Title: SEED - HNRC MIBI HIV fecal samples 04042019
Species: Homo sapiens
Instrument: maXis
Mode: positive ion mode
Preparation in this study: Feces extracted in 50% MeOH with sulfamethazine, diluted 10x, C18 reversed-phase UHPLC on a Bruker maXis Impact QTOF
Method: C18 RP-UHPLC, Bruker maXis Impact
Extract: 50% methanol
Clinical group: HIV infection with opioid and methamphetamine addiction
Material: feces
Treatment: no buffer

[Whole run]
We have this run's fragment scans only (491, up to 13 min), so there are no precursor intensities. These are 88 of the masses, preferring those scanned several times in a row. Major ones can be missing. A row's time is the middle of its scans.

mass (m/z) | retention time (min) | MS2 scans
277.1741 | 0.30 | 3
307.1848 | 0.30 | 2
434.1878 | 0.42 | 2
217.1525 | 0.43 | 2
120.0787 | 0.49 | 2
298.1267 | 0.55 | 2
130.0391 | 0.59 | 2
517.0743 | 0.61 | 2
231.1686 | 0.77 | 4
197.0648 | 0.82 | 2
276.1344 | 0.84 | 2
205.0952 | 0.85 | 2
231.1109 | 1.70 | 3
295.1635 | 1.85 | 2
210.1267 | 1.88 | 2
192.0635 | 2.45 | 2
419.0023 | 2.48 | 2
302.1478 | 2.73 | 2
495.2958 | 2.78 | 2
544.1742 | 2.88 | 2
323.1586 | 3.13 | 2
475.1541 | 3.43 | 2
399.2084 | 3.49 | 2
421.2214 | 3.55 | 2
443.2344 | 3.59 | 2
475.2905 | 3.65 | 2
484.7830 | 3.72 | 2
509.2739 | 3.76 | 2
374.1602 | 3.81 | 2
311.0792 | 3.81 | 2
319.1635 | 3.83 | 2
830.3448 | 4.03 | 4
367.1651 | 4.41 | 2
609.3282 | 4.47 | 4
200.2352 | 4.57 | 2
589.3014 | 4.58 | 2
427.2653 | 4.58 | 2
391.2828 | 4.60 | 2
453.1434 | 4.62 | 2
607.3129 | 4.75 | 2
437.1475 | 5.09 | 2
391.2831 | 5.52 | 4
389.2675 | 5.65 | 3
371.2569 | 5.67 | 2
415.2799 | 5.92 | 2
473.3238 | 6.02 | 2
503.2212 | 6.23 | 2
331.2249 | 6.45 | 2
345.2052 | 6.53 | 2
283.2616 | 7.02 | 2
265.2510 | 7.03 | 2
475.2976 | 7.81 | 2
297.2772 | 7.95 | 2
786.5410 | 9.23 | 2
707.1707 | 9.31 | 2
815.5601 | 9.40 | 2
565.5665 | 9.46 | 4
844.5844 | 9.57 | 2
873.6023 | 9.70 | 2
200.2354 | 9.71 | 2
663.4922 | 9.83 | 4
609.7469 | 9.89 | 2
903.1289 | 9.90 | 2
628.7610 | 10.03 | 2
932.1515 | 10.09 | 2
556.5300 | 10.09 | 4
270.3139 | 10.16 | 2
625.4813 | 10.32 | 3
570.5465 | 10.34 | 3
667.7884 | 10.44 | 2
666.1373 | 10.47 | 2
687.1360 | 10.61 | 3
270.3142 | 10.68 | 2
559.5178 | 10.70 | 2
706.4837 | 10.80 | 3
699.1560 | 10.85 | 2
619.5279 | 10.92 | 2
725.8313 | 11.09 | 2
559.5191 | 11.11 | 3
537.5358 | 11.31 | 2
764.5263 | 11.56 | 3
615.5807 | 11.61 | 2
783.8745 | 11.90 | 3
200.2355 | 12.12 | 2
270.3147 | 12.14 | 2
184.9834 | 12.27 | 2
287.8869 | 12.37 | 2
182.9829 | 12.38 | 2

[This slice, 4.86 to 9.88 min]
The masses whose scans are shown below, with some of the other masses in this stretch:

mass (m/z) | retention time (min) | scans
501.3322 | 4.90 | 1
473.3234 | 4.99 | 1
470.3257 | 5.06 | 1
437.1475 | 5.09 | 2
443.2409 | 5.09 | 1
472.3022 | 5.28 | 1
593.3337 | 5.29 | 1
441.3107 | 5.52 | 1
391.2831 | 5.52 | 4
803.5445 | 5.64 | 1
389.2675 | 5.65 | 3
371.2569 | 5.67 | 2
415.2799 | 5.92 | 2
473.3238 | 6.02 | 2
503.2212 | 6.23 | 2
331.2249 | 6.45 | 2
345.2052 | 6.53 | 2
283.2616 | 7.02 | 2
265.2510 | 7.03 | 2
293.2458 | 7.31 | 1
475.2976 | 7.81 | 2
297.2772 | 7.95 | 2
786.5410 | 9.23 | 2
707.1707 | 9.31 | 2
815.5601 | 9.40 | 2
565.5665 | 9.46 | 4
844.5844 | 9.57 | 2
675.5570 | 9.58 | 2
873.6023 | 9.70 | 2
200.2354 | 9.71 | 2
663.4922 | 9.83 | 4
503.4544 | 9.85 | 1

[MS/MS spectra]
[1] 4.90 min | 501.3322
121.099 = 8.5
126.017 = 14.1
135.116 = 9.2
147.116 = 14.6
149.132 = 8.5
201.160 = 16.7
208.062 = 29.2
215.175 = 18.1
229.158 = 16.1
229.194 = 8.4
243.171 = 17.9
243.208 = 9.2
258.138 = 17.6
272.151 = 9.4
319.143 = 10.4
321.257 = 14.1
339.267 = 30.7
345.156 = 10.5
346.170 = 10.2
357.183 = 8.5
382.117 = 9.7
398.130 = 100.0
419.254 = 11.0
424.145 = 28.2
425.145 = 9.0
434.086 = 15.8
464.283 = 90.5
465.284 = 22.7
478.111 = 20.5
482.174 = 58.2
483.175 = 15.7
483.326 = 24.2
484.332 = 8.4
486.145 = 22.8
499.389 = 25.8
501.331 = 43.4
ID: Tentative composition C29H45N2O5+. A better scan would help confirm this. Much of the strong signal is not assigned to this ion.

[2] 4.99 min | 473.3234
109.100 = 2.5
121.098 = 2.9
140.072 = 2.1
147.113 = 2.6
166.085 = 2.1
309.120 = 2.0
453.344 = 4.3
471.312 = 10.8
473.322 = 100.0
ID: Tentative composition C27H46NaO5+. Another ion of the same compound would help confirm this.

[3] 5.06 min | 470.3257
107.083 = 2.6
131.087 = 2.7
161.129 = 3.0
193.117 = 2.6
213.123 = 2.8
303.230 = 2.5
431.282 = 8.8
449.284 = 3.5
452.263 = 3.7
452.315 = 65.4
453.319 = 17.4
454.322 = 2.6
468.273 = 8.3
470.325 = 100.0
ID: Tentative composition C29H44NO4+. A better scan would help confirm this.

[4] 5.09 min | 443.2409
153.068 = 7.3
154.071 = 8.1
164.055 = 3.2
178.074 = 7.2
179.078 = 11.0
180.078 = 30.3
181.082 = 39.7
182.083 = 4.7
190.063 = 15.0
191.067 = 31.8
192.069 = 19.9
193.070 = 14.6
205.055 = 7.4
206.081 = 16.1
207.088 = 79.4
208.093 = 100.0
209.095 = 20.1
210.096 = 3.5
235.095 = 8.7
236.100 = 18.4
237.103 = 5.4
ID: The ion is C26H35O6+. A better scan would help confirm this.

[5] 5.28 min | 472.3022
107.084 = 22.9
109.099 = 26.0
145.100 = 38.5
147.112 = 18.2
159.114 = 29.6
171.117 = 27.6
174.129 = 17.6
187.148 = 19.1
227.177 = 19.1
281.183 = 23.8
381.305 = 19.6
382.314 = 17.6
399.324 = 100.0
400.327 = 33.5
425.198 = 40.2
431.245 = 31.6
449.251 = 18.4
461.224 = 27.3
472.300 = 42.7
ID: The ion is C26H43NNaO5+. A better scan would help confirm this.

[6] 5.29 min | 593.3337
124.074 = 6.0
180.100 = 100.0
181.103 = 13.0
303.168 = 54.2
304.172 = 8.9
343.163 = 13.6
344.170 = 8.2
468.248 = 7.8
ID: Tentatively Urobilinogen, CCC1=C(C)C(Cc2[nH]c(Cc3[nH]c(CC4NC(=O)C(C)=C4CC)c(C)c3CCC(=O)O)c(CCC(=O)O)c2C)NC1=O (C33H44N4O6, [M+H]+). Estimated probability 0.65. Class: Tetrapyrroles and derivatives.
Peaks: 468.248 C31H34NO3+; 303.168 C17H23N2O3+; 180.100 C10H14NO2+; 124.074 C7H10NO+
Chance of each structure for C33H44N4O6 [M+H]+: 0.65 Urobilinogen, CCC1=C(C)C(Cc2[nH]c(Cc3[nH]c(CC4NC(=O)C(C)=C4CC)c(C)c3CCC(=O)O)c(CCC(=O)O)c2C)NC1=O; 0.06 CCC1=C(C)C(Cc2[nH]c(Cc3[nH]c(CC4NC(=O)C(CC)=C4C)c(C)c3CCC(=O)O)c(CCC(=O)O)c2C)NC1=O; 0.29 not listed

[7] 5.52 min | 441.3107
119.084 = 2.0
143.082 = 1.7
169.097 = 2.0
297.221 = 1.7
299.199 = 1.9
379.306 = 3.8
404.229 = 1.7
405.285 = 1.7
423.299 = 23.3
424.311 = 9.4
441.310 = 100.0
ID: Tentative composition C27H41N2O3+. Estimated probability 0.72.
Peaks: 441.310 C27H41N2O3+ (precursor); 423.299 C27H39N2O2+ (H2O lost); 405.285 C27H37N2O+ (2 H2O lost); 379.306 C26H39N2+ (CH2O3 lost); 299.199 C20H27O2+ (C7H14N2O lost); 119.084 C9H11+

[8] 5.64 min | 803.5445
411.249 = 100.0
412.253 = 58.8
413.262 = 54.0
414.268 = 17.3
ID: Tentative composition C48H76NaO8+. A better scan would help confirm this. Estimated probability 0.73.
Chance of each structure for C24H38O4 [2M+Na]+: 0.24 7alpha-hydroxy-3-oxo-5beta-cholan-24-oate, CC(CCC(=O)O)C1CCC2C3C(O)CC4CC(=O)CCC4(C)C3CCC12C; 0.11 Apocholic acid, CC(CCC(=O)O)C1CCC2=C3CCC4CC(O)CCC4(C)C3CC(O)C21C; 0.09 CC(CCC(=O)O)C1CCC2C3CC(=O)C4CC(O)CCC4(C)C3CCC12C; 0.04 3beta-Hydroxy-11-oxo-5beta-cholan-24-oic Acid, CC(CCC(=O)O)C1CCC2C3CCC4CC(O)CCC4(C)C3C(=O)CC12C; 0.52 not listed

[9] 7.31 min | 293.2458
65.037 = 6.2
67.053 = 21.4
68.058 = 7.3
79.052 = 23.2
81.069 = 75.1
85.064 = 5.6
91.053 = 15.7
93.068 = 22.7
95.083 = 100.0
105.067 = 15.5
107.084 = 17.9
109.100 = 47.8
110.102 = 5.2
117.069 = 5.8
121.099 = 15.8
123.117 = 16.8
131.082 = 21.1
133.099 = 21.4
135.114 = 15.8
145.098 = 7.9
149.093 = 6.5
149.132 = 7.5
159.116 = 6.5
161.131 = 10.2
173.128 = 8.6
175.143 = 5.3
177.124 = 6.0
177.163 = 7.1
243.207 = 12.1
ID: Tentatively the lipid FA 18:3 methyl ester (C19H32O2, [M+H]+). Estimated probability 0.52.
Peaks: 243.207 C18H27+; 177.163 C13H21+ (C6H12O2 lost); 177.124 C12H17O+ (C7H16O lost); 161.131 C12H17+ (C7H16O2 lost); 159.116 C12H15+; 149.132 C11H17+ (C8H16O2 lost); 149.093 C10H13O+ (C9H20O lost); 145.098 C11H13+; 133.099 C10H13+ (C9H20O2 lost); 123.117 C9H15+ (C10H18O2 lost); 121.099 C9H13+ (C10H20O2 lost); 117.069 C9H9+; 109.100 C8H13+ (C11H20O2 lost); 107.084 C8H11+ (C11H22O2 lost); 105.067 C8H9+ (C11H24O2 lost); 95.083 C7H11+ (C12H22O2 lost); 93.068 C7H9+; 91.053 C7H7+; 85.064 C5H9O+; 81.069 C6H9+; 79.052 C6H7+; 67.053 C5H7+; 65.037 C5H5+

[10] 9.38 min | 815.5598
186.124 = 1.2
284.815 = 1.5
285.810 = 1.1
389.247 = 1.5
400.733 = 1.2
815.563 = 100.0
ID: Tentative composition C46H80NaO10+. Another ion of the same compound would help confirm this.

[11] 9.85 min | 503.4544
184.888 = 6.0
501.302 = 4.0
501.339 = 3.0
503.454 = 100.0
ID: Tentative composition C32H59N2O2+.

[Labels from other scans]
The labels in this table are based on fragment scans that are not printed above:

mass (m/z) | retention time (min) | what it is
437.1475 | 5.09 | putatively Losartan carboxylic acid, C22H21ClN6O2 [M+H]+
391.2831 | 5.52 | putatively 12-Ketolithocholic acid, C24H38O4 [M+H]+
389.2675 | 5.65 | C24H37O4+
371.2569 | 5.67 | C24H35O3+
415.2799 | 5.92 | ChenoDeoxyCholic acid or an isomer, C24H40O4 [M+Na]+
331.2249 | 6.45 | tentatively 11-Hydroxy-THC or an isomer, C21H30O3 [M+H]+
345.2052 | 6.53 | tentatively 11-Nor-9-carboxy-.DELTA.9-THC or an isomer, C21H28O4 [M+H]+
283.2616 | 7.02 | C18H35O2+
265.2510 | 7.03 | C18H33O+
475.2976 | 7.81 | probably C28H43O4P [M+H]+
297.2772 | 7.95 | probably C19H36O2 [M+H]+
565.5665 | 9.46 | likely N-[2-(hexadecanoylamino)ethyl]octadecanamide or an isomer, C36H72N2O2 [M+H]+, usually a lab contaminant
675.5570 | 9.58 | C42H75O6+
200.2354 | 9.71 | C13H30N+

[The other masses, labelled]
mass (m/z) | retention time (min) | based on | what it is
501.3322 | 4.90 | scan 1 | tentatively C29H45N2O5+ (the spectrum may be mixed)
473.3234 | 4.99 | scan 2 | tentatively C27H46NaO5+
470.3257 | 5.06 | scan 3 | tentatively C29H44NO4+
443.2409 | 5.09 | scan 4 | probably C26H35O6+
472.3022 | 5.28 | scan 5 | probably C26H43NNaO5+
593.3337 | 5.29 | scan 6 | tentatively Urobilinogen, C33H44N4O6 [M+H]+
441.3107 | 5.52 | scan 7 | tentatively C27H41N2O3+
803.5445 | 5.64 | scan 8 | tentatively C48H76NaO8+
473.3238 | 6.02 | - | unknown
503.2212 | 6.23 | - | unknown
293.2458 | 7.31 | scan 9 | tentatively FA 18:3 methyl ester, C19H32O2 [M+H]+
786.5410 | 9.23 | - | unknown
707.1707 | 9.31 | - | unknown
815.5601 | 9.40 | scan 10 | tentatively C46H80NaO10+
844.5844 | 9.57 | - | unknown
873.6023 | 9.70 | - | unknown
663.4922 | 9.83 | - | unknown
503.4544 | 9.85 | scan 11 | tentatively C32H59N2O2+